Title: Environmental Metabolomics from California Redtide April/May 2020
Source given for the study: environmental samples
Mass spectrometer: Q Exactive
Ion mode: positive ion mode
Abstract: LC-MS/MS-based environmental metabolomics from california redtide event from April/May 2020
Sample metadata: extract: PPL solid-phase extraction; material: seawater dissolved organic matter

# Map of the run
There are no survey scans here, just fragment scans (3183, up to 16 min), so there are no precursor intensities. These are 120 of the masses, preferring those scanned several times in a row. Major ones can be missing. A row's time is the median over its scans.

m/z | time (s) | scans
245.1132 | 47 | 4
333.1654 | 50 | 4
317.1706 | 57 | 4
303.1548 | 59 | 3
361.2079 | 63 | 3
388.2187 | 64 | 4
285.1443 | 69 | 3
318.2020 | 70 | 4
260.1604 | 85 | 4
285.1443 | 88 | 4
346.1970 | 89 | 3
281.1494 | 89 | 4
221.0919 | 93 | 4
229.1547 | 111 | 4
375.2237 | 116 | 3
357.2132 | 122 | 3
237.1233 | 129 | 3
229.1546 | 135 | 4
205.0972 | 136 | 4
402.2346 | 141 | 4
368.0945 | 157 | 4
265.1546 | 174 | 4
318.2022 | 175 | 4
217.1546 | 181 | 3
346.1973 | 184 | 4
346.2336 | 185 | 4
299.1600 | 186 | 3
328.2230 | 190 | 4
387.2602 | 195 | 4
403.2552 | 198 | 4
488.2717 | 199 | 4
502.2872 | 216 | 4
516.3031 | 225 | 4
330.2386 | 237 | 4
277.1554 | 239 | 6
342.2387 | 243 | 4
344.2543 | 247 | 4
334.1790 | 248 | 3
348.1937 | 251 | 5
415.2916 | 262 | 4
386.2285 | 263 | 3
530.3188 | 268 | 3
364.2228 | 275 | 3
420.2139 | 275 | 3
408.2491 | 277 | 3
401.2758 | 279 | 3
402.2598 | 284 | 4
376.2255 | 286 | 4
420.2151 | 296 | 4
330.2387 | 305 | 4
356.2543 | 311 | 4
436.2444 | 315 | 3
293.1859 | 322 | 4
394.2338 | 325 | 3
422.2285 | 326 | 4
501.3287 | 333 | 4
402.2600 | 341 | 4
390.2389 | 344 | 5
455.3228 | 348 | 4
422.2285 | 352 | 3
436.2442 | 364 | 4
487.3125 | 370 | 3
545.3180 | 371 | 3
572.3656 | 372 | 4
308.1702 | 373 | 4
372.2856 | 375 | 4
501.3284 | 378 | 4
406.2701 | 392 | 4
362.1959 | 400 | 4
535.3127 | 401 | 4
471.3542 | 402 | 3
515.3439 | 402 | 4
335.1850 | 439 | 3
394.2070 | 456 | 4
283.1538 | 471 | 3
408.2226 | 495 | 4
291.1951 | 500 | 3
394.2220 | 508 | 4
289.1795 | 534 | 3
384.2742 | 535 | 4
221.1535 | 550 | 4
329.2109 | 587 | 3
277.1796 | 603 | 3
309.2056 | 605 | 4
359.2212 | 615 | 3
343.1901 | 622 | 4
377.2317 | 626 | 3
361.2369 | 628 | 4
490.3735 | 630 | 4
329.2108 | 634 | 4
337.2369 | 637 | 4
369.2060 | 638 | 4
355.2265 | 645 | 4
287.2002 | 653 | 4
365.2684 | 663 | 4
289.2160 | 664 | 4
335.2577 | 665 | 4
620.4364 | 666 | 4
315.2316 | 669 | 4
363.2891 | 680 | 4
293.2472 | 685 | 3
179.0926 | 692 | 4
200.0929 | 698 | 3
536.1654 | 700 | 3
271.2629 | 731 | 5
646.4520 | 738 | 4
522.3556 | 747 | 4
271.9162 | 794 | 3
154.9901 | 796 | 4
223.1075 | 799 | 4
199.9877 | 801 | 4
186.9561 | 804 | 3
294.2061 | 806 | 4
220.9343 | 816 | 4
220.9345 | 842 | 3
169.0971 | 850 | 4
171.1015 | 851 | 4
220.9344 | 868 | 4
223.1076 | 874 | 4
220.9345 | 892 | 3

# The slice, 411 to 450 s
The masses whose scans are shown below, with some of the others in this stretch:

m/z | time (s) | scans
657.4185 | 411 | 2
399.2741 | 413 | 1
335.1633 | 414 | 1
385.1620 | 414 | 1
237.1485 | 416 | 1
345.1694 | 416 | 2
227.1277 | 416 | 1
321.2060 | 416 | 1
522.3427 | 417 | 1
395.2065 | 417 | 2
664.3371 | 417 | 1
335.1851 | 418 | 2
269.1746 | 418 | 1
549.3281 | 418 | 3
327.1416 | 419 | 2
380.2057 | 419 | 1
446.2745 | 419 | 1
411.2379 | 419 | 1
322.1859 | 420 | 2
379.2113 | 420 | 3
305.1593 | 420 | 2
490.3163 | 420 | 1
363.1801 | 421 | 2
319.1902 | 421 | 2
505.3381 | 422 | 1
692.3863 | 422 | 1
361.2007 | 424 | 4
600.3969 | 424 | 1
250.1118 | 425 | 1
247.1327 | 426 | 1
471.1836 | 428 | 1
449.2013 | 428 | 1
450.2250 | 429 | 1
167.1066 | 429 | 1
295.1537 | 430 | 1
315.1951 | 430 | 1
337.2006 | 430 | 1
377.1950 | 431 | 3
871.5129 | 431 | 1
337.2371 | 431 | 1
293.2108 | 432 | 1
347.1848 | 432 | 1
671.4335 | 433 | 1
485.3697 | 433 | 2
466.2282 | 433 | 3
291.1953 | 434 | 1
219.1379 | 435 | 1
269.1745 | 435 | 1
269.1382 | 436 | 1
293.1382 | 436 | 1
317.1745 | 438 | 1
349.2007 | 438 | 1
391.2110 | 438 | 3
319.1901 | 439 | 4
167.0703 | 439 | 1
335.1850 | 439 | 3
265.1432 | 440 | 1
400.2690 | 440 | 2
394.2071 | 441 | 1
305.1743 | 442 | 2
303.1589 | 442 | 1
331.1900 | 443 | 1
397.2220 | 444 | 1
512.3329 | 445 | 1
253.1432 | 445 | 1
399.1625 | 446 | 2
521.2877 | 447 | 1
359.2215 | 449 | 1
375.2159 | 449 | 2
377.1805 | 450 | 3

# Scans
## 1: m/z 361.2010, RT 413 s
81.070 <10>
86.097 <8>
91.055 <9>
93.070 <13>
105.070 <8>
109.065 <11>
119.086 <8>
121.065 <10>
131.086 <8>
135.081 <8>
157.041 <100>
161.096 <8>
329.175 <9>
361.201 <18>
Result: Composition C21H29O5+; not identified further. Some main peaks are unassigned, so the spectrum may be mixed.

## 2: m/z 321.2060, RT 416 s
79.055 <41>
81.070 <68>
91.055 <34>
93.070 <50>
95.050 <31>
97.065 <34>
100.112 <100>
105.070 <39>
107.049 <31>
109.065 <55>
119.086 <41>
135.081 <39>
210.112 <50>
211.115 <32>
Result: C19H29O4+; most likely C19H28O4 as [M+H]+. No structure assigned.
Peaks: 79.055 C6H7+; 81.070 C6H9+; 91.055 C7H7+; 93.070 C7H9+; 95.050 C6H7O+; 97.065 C6H9O+; 105.070 C8H9+; 107.049 C7H7O+; 109.065 C7H9O+; 119.086 C9H11+; 135.081 C9H11O+

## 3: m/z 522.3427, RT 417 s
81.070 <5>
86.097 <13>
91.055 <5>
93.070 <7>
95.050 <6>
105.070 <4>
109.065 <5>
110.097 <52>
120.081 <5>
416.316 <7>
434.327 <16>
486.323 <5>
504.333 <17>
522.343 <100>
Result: Composition C29H48NO7+; not identified further.
Peaks: 81.070 C6H9+; 86.097 C5H12N+; 91.055 C7H7+; 93.070 C7H9+; 95.050 C6H7O+; 105.070 C8H9+; 109.065 C7H9O+; 110.097 C7H12N+; 120.081 C8H10N+; 416.316 C26H42NO3+; 434.327 C26H44NO4+; 486.323 C29H44NO5+; 504.333 C29H46NO6+; 522.343 C29H48NO7+ precursor

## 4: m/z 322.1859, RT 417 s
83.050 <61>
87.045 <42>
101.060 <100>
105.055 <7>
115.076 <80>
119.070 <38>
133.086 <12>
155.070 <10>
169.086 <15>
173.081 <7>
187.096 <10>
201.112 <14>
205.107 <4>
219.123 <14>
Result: C14H28NO7+; most likely C14H24O7 as [M+NH4]+. No structure assigned.
Peaks: 83.050 C5H7O+; 87.045 C4H7O2+; 101.060 C5H9O2+; 105.055 C4H9O3+; 115.076 C6H11O2+; 119.070 C5H11O3+; 133.086 C6H13O3+; 155.070 C8H11O3+; 169.086 C9H13O3+; 173.081 C8H13O4+; 187.096 C9H15O4+; 201.112 C10H17O4+; 205.107 C9H17O5+; 219.123 C10H19O5+
Candidates for C14H24O7 [M+NH4]+, with the chance of each: COC(=O)CC(C)OC(=O)CC(C)OC(=O)CC(C)OC, p=14%; CCC(CC(=O)OC(C)CC(=O)OC)OC(=O)CC(C)O (in silico), p=3%; something else, p=83%

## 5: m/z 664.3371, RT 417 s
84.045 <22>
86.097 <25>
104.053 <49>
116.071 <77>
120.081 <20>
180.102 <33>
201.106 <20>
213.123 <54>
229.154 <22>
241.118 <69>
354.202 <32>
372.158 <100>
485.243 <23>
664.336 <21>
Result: C32H50N5O8S+; most likely C32H49N5O8S as [M+H]+. No structure assigned.
Peaks: 84.045 C4H6NO+; 86.097 C5H12N+; 104.053 C4H10NS+; 116.071 C5H10NO2+; 120.081 C8H10N+; 180.102 C10H14NO2+; 201.106 C9H17N2OS+; 213.123 C10H17N2O3+; 229.154 C11H21N2O3+; 241.118 C11H17N2O4+; 354.202 C17H28N3O5+; 372.158 C16H26N3O5S+; 664.336 C32H50N5O8S+ precursor

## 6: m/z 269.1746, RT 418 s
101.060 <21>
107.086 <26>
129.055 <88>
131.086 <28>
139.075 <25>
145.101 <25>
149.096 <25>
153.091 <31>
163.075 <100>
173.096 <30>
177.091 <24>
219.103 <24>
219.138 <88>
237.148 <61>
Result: Composition C15H25O4+; not identified further.
Peaks: 101.060 C5H9O2+; 107.086 C8H11+; 129.055 C6H9O3+; 131.086 C10H11+; 139.075 C8H11O2+; 145.101 C11H13+; 149.096 C10H13O+; 153.091 C9H13O2+; 173.096 C12H13O+; 219.138 C14H19O2+; 237.148 C14H21O3+

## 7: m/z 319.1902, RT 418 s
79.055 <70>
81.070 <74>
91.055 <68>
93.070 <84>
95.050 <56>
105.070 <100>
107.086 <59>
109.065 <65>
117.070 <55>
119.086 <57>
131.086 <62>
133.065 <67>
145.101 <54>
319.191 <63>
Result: Tentatively the lipid FA 18:6;O2 methyl ester (C19H26O4, [M+H]+).
Peaks: 79.055 C6H7+; 81.070 C6H9+; 91.055 C7H7+; 93.070 C7H9+; 95.050 C6H7O+; 105.070 C8H9+; 107.086 C8H11+; 109.065 C7H9O+; 117.070 C9H9+; 119.086 C9H11+; 131.086 C10H11+; 133.065 C9H9O+; 145.101 C11H13+; 319.191 C19H27O4+ precursor

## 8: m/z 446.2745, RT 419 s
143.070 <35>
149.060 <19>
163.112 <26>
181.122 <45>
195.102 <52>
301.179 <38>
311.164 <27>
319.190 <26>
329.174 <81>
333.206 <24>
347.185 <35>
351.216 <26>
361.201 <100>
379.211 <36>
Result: C22H40NO8+; most likely C22H36O8 as [M+NH4]+. No structure assigned.
Peaks: 143.070 C7H11O3+; 149.060 C9H9O2+; 163.112 C11H15O+; 181.122 C11H17O2+; 195.102 C11H15O3+; 301.179 C19H25O3+; 319.190 C19H27O4+; 329.174 C20H25O4+; 333.206 C20H29O4+; 347.185 C20H27O5+; 351.216 C20H31O5+; 361.201 C21H29O5+; 379.211 C21H31O6+

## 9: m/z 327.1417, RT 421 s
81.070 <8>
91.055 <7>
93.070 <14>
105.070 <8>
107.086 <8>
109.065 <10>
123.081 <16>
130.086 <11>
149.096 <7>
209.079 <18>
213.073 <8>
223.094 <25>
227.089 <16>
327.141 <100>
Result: Elutes with scan 4, and the two masses fit one molecule, C14H24O7, as [M+NH4]+ there and [M+Na]+ here. Going by this scan only: By mass alone: 149.096 C10H13O+, 130.086 C6H12NO2+, 123.081 C8H11O+, 109.065 C7H9O+, 107.086 C8H11+, 105.070 C8H9+, 93.070 C7H9+, 91.055 C7H7+. No confident formula. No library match.

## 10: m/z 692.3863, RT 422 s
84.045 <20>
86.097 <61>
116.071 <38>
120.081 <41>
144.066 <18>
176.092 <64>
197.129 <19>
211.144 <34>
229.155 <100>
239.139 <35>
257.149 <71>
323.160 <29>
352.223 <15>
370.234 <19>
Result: C34H54N5O10+; most likely C34H53N5O10 as [M+H]+. No structure assigned.
Peaks: 84.045 C4H6NO+; 86.097 C5H12N+; 116.071 C5H10NO2+; 120.081 C8H10N+; 144.066 C6H10NO3+; 176.092 C7H14NO4+; 197.129 C10H17N2O2+; 211.144 C11H19N2O2+; 229.155 C11H21N2O3+; 239.139 C12H19N2O3+; 257.149 C12H21N2O4+; 323.160 C16H23N2O5+; 352.223 C18H30N3O4+; 370.234 C18H32N3O5+

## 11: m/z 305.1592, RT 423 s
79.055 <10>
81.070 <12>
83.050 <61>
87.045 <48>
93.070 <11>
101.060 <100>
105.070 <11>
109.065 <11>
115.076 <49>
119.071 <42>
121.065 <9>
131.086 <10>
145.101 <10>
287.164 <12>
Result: Appears at about the same time as scan 4, and together they fit one molecule, C14H24O7, as [M+NH4]+ there and [M+H]+ here. The ion is then C14H25O7+.
Peaks: 79.055 C6H7+; 81.070 C6H9+; 83.050 C5H7O+; 87.045 C4H7O2+; 93.070 C7H9+; 101.060 C5H9O2+; 105.070 C8H9+; 109.065 C7H9O+; 115.076 C6H11O2+; 119.071 C5H11O3+; 121.065 C8H9O+; 131.086 C10H11+; 145.101 C11H13+

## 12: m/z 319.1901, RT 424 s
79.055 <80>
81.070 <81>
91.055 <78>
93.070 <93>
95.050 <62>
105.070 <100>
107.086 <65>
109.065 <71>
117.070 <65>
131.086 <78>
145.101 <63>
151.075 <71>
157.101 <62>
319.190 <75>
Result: Tentatively the lipid FA 18:6;O2 methyl ester (C19H26O4, [M+H]+).
Peaks: 79.055 C6H7+; 81.070 C6H9+; 91.055 C7H7+; 93.070 C7H9+; 95.050 C6H7O+; 105.070 C8H9+; 107.086 C8H11+; 109.065 C7H9O+; 117.070 C9H9+; 131.086 C10H11+; 145.101 C11H13+; 151.075 C9H11O2+; 157.101 C12H13+; 319.190 C19H27O4+ precursor

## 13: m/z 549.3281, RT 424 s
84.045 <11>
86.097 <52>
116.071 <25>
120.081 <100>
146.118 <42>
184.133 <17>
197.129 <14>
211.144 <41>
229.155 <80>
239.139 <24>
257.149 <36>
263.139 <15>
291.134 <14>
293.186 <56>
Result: C28H45N4O7+; most likely C28H44N4O7 as [M+H]+. No structure assigned.
Peaks: 84.045 C4H6NO+; 86.097 C5H12N+; 116.071 C5H10NO2+; 120.081 C8H10N+; 146.118 C7H16NO2+; 184.133 C10H18NO2+; 197.129 C10H17N2O2+; 211.144 C11H19N2O2+; 229.155 C11H21N2O3+; 239.139 C12H19N2O3+; 257.149 C12H21N2O4+; 263.139 C14H19N2O3+; 291.134 C15H19N2O4+; 293.186 C16H25N2O3+

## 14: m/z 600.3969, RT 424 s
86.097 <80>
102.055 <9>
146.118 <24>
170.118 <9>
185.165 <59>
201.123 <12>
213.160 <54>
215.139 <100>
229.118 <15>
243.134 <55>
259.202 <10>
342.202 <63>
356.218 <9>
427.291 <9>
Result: C29H54N5O8+; most likely C29H53N5O8 as [M+H]+. No structure assigned.
Peaks: 86.097 C5H12N+; 102.055 C4H8NO2+; 146.118 C7H16NO2+; 170.118 C9H16NO2+; 185.165 C10H21N2O+; 201.123 C9H17N2O3+; 213.160 C11H21N2O2+; 215.139 C10H19N2O3+; 229.118 C10H17N2O4+; 243.134 C11H19N2O4+; 259.202 C13H27N2O3+; 342.202 C16H28N3O5+; 356.218 C17H30N3O5+; 427.291 C21H39N4O5+

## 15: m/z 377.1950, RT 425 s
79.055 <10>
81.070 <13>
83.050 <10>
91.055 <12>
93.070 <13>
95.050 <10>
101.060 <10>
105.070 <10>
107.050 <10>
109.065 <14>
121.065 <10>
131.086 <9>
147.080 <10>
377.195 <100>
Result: C21H29O6+; most likely C21H28O6 as [M+H]+. No structure assigned.
Peaks: 79.055 C6H7+; 81.070 C6H9+; 83.050 C5H7O+; 91.055 C7H7+; 93.070 C7H9+; 95.050 C6H7O+; 101.060 C5H9O2+; 105.070 C8H9+; 107.050 C7H7O+; 109.065 C7H9O+; 121.065 C8H9O+; 131.086 C10H11+; 147.080 C10H11O+; 377.195 C21H29O6+ precursor

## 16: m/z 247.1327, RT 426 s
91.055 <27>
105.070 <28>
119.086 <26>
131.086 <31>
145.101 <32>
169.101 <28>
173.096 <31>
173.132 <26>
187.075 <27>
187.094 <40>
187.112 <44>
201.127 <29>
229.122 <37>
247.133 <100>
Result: Composition C15H19O3+; not identified further.
Peaks: 91.055 C7H7+; 105.070 C8H9+; 119.086 C9H11+; 131.086 C10H11+; 145.101 C11H13+; 169.101 C13H13+; 173.096 C12H13O+; 173.132 C13H17+; 187.075 C12H11O2+; 187.112 C13H15O+; 201.127 C14H17O+; 229.122 C15H17O2+; 247.133 C15H19O3+ precursor
Candidates for C15H18O3 [M+H]+, with the chance of each: Leucodin, CC1=CC(=O)C2=C(C)CCC3C(C)C(=O)OC3C12, p=12%; something else, p=88%

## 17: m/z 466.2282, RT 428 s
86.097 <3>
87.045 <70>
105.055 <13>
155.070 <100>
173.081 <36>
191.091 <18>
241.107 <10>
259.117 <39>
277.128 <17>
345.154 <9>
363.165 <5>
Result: Likely CC(O)CC(=O)OC(C)CC(=O)OC(C)CC(=O)OC(C)CC(=O)OC(C)CC(=O)O (C20H32O11, [M+NH4]+). Likely class: Carboxylic acids and derivatives.
Peaks: 87.045 C4H7O2+; 105.055 C4H9O3+; 155.070 C8H11O3+; 173.081 C8H13O4+; 191.091 C8H15O5+; 241.107 C12H17O5+; 259.117 C12H19O6+; 277.128 C12H21O7+; 345.154 C16H25O8+; 363.165 C16H27O9+
Candidates for C20H32O11 [M+NH4]+, with the chance of each: CC(O)CC(=O)OC(C)CC(=O)OC(C)CC(=O)OC(C)CC(=O)OC(C)CC(=O)O, p=74%; something else, p=26%

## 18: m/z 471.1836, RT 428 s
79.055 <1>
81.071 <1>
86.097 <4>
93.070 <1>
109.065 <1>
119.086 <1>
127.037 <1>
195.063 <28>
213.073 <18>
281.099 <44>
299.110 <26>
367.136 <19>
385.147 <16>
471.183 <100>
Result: Likely CC(O)CC(=O)OC(C)CC(=O)OC(C)CC(=O)OC(C)CC(=O)OC(C)CC(=O)O (C20H32O11, [M+Na]+). Likely class: Carboxylic acids and derivatives.
Peaks: 195.063 C8H12NaO4+; 213.073 C8H14NaO5+; 281.099 C12H18NaO6+; 299.110 C12H20NaO7+; 367.136 C16H24NaO8+; 385.147 C16H26NaO9+; 471.183 C20H32NaO11+ precursor
Candidates for C20H32O11 [M+Na]+, with the chance of each: CC(O)CC(=O)OC(C)CC(=O)OC(C)CC(=O)OC(C)CC(=O)OC(C)CC(=O)O, p=77%; something else, p=23%

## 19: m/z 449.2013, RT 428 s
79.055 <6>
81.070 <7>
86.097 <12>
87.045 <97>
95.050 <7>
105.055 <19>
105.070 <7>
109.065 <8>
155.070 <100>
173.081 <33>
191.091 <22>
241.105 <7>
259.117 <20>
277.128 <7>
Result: Comes out with scan 18, and the two masses fit one molecule, C20H32O11, as [M+Na]+ there and [M+H]+ here. The ion is then C20H33O11+.
Peaks: 79.055 C6H7+; 81.070 C6H9+; 87.045 C4H7O2+; 95.050 C6H7O+; 105.055 C4H9O3+; 105.070 C8H9+; 109.065 C7H9O+; 155.070 C8H11O3+; 173.081 C8H13O4+; 191.091 C8H15O5+; 259.117 C12H19O6+; 277.128 C12H21O7+

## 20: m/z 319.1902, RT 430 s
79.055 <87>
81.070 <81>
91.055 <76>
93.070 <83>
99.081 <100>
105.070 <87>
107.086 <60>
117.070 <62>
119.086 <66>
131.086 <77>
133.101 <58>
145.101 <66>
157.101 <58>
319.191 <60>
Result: Tentatively the lipid FA 18:6;O2 methyl ester (C19H26O4, [M+H]+).
Peaks: 79.055 C6H7+; 81.070 C6H9+; 91.055 C7H7+; 93.070 C7H9+; 99.081 C6H11O+; 105.070 C8H9+; 107.086 C8H11+; 117.070 C9H9+; 119.086 C9H11+; 131.086 C10H11+; 133.101 C10H13+; 145.101 C11H13+; 157.101 C12H13+; 319.191 C19H27O4+ precursor

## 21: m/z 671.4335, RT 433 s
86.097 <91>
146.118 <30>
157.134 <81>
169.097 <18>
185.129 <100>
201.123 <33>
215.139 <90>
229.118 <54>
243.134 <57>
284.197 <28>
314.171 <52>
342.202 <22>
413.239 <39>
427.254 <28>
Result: C32H59N6O9+; most likely C32H58N6O9 as [M+H]+. No structure assigned.
Peaks: 86.097 C5H12N+; 146.118 C7H16NO2+; 157.134 C8H17N2O+; 169.097 C8H13N2O2+; 185.129 C9H17N2O2+; 201.123 C9H17N2O3+; 215.139 C10H19N2O3+; 229.118 C10H17N2O4+; 243.134 C11H19N2O4+; 284.197 C14H26N3O3+; 314.171 C14H24N3O5+; 342.202 C16H28N3O5+; 413.239 C19H33N4O6+

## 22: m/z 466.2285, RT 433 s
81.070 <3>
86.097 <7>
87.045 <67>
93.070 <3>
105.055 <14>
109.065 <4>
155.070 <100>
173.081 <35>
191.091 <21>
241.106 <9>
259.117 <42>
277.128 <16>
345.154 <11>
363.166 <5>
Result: Likely CC(O)CC(=O)OC(C)CC(=O)OC(C)CC(=O)OC(C)CC(=O)OC(C)CC(=O)O (C20H32O11, [M+NH4]+).
Peaks: 87.045 C4H7O2+; 105.055 C4H9O3+; 155.070 C8H11O3+; 173.081 C8H13O4+; 191.091 C8H15O5+; 259.117 C12H19O6+; 277.128 C12H21O7+; 345.154 C16H25O8+; 363.166 C16H27O9+
Candidates for C20H32O11 [M+NH4]+, with the chance of each: CC(O)CC(=O)OC(C)CC(=O)OC(C)CC(=O)OC(C)CC(=O)OC(C)CC(=O)O, p=72%; something else, p=28%

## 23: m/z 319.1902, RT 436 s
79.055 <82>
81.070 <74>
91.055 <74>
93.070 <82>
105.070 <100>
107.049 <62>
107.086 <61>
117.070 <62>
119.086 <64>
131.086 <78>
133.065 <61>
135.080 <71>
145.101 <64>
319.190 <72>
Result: Tentatively the lipid FA 18:6;O2 methyl ester (C19H26O4, [M+H]+).
Peaks: 79.055 C6H7+; 81.070 C6H9+; 91.055 C7H7+; 93.070 C7H9+; 105.070 C8H9+; 107.049 C7H7O+; 107.086 C8H11+; 117.070 C9H9+; 119.086 C9H11+; 131.086 C10H11+; 133.065 C9H9O+; 135.080 C9H11O+; 145.101 C11H13+; 319.190 C19H27O4+ precursor

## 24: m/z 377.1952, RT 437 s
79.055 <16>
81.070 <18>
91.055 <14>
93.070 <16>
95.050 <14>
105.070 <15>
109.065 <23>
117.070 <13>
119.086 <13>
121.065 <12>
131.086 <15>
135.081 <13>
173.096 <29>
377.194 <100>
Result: C21H29O6+; most likely C21H28O6 as [M+H]+. No structure assigned.
Peaks: 79.055 C6H7+; 81.070 C6H9+; 91.055 C7H7+; 93.070 C7H9+; 95.050 C6H7O+; 105.070 C8H9+; 109.065 C7H9O+; 117.070 C9H9+; 119.086 C9H11+; 121.065 C8H9O+; 131.086 C10H11+; 135.081 C9H11O+; 173.096 C12H13O+; 377.194 C21H29O6+ precursor

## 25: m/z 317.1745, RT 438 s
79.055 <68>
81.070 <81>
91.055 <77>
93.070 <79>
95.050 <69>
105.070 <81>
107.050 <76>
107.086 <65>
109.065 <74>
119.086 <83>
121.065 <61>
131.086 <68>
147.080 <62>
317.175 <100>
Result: Composition C19H25O4+; not identified further.
Peaks: 79.055 C6H7+; 81.070 C6H9+; 91.055 C7H7+; 93.070 C7H9+; 95.050 C6H7O+; 105.070 C8H9+; 107.050 C7H7O+; 107.086 C8H11+; 109.065 C7H9O+; 119.086 C9H11+; 121.065 C8H9O+; 131.086 C10H11+; 147.080 C10H11O+; 317.175 C19H25O4+ precursor

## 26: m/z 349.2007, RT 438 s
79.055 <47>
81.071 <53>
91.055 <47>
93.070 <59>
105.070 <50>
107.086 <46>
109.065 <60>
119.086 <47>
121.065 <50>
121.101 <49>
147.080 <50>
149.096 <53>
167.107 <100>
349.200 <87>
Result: Composition C20H29O5+; not identified further.
Peaks: 79.055 C6H7+; 81.071 C6H9+; 91.055 C7H7+; 93.070 C7H9+; 105.070 C8H9+; 107.086 C8H11+; 109.065 C7H9O+; 119.086 C9H11+; 121.065 C8H9O+; 121.101 C9H13+; 147.080 C10H11O+; 149.096 C10H13O+; 167.107 C10H15O2+; 349.200 C20H29O5+ precursor

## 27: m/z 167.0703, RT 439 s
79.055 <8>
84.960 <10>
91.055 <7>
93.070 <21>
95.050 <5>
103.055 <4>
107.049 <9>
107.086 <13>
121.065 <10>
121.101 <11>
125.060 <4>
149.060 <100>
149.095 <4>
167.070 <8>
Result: Composition C9H11O3+; not identified further.
Peaks: 79.055 C6H7+; 91.055 C7H7+; 93.070 C7H9+; 95.050 C6H7O+; 107.049 C7H7O+; 121.065 C8H9O+; 149.060 C9H9O2+; 167.070 C9H11O3+ precursor

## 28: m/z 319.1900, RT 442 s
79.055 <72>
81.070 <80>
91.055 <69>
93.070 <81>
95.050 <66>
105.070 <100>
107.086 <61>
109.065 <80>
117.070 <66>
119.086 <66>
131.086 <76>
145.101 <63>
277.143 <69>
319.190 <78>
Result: C19H27O4+; most likely C19H26O4 as [M+H]+. No structure assigned.
Peaks: 79.055 C6H7+; 81.070 C6H9+; 91.055 C7H7+; 93.070 C7H9+; 95.050 C6H7O+; 105.070 C8H9+; 107.086 C8H11+; 109.065 C7H9O+; 117.070 C9H9+; 119.086 C9H11+; 131.086 C10H11+; 145.101 C11H13+; 277.143 C16H21O4+; 319.190 C19H27O4+ precursor

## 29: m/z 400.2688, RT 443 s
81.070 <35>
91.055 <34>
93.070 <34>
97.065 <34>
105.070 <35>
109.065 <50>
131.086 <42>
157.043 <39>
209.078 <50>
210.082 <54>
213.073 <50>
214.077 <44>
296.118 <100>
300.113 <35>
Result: Ion formula probably C21H38NO6+.
Peaks: 81.070 C6H9+; 91.055 C7H7+; 93.070 C7H9+; 97.065 C6H9O+; 105.070 C8H9+; 109.065 C7H9O+; 131.086 C10H11+

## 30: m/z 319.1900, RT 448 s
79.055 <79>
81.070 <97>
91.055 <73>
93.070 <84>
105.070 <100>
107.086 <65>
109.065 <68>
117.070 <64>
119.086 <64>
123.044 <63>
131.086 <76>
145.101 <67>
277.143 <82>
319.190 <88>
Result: Tentatively the lipid FA 18:6;O2 methyl ester (C19H26O4, [M+H]+).
Peaks: 79.055 C6H7+; 81.070 C6H9+; 91.055 C7H7+; 93.070 C7H9+; 105.070 C8H9+; 107.086 C8H11+; 109.065 C7H9O+; 117.070 C9H9+; 119.086 C9H11+; 123.044 C7H7O2+; 131.086 C10H11+; 145.101 C11H13+; 277.143 C16H21O4+; 319.190 C19H27O4+ precursor

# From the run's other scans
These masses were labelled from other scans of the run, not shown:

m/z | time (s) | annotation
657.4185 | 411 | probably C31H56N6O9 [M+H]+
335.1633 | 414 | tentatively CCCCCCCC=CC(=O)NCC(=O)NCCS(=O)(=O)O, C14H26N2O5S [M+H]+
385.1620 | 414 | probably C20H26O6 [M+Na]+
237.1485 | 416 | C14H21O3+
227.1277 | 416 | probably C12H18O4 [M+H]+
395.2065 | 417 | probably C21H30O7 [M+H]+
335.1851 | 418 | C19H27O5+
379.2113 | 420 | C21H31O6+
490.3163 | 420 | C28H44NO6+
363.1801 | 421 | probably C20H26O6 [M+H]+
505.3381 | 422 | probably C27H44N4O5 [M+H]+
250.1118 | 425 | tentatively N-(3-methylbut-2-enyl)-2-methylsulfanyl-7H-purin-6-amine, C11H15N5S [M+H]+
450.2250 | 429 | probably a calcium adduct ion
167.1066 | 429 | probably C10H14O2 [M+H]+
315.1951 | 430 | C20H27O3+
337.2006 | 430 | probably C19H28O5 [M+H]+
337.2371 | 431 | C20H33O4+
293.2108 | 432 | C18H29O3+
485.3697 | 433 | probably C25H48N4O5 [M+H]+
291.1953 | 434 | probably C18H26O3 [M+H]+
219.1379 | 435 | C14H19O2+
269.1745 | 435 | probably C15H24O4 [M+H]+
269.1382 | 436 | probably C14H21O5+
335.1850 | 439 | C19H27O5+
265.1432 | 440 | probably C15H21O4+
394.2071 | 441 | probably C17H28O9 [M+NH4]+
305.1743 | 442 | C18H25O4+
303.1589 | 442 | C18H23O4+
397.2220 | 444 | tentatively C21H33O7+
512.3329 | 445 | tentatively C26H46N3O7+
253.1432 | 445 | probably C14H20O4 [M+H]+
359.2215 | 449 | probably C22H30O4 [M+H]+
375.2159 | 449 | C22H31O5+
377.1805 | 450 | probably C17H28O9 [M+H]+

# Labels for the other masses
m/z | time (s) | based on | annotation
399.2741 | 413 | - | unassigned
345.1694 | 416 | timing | probably [M+H-H2O]+ of the molecule that gives 363.1801 (C20H26O6)
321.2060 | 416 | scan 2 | probably C19H28O4 [M+H]+
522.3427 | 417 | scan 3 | C29H48NO7+
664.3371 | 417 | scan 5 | probably C32H49N5O8S [M+H]+
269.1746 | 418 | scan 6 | C15H25O4+
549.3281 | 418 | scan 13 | probably C28H44N4O7 [M+H]+
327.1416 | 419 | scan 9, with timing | probably [M+Na]+ of the molecule that gives 305.1593 (C14H24O7)
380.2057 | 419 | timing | probably [M+NH4]+ of the molecule that gives 363.1801 (C20H26O6)
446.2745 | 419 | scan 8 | probably C22H36O8 [M+NH4]+
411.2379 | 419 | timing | probably [M+H-H2O]+ of the molecule that gives 446.2745 (C22H36O8)
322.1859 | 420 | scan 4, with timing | probably [M+NH4]+ of the molecule that gives 305.1593 (C14H24O7)
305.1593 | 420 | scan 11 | probably C14H24O7 [M+H]+
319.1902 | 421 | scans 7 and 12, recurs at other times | tentatively FA 18:6;O2 methyl ester, C19H26O4 [M+H]+ (perhaps background, or a peak's tail)
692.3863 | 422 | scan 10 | probably C34H53N5O10 [M+H]+
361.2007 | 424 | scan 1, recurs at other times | probably C21H29O5+ (the spectrum may be mixed) (perhaps background, or a peak's tail)
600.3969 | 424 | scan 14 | probably C29H53N5O8 [M+H]+
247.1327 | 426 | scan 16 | C15H19O3+
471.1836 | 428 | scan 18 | likely CC(O)CC(=O)OC(C)CC(=O)OC(C)CC(=O)OC(C)CC(=O)OC(C)CC(=O)O, C20H32O11 [M+Na]+
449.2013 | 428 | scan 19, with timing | probably [M+H]+ of the molecule that gives 471.1836 (C20H32O11)
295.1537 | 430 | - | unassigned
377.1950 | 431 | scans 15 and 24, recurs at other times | probably C21H28O6 [M+H]+ (perhaps background, or a peak's tail)
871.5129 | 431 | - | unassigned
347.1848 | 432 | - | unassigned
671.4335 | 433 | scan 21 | probably C32H58N6O9 [M+H]+
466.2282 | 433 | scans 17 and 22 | likely CC(O)CC(=O)OC(C)CC(=O)OC(C)CC(=O)OC(C)CC(=O)OC(C)CC(=O)O, C20H32O11 [M+NH4]+
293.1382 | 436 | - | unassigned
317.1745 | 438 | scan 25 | C19H25O4+
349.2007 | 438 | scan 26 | C20H29O5+
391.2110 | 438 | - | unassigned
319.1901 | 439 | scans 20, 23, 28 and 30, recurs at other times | tentatively FA 18:6;O2 methyl ester, C19H26O4 [M+H]+ (perhaps background, or a peak's tail)
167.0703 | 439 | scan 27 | C9H11O3+
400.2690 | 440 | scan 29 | tentatively C21H38NO6+
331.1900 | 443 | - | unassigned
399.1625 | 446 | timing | probably [M+Na]+ of the molecule that gives 377.1805 (C17H28O9)
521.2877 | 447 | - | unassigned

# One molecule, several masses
- At 419 s, 2 masses probably come from one molecule, C22H36O8: 446.2745 [M+NH4]+ and 411.2379 [M+H-H2O]+.
- At 420 s, 3 masses probably come from one molecule, C14H24O7: 305.1593 [M+H]+, 327.1416 [M+Na]+ and 322.1859 [M+NH4]+.
- At 421 s, 3 masses probably come from one molecule, C20H26O6: 363.1801 [M+H]+, 380.2057 [M+NH4]+ and 345.1694 [M+H-H2O]+.
- At 428 s, 2 masses probably come from one molecule, likely CC(O)CC(=O)OC(C)CC(=O)OC(C)CC(=O)OC(C)CC(=O)OC(C)CC(=O)O (C20H32O11): 471.1836 [M+Na]+ and 449.2013 [M+H]+.
- At 450 s, 2 masses probably come from one molecule, C17H28O9: 377.1805 [M+H]+ and 399.1625 [M+Na]+.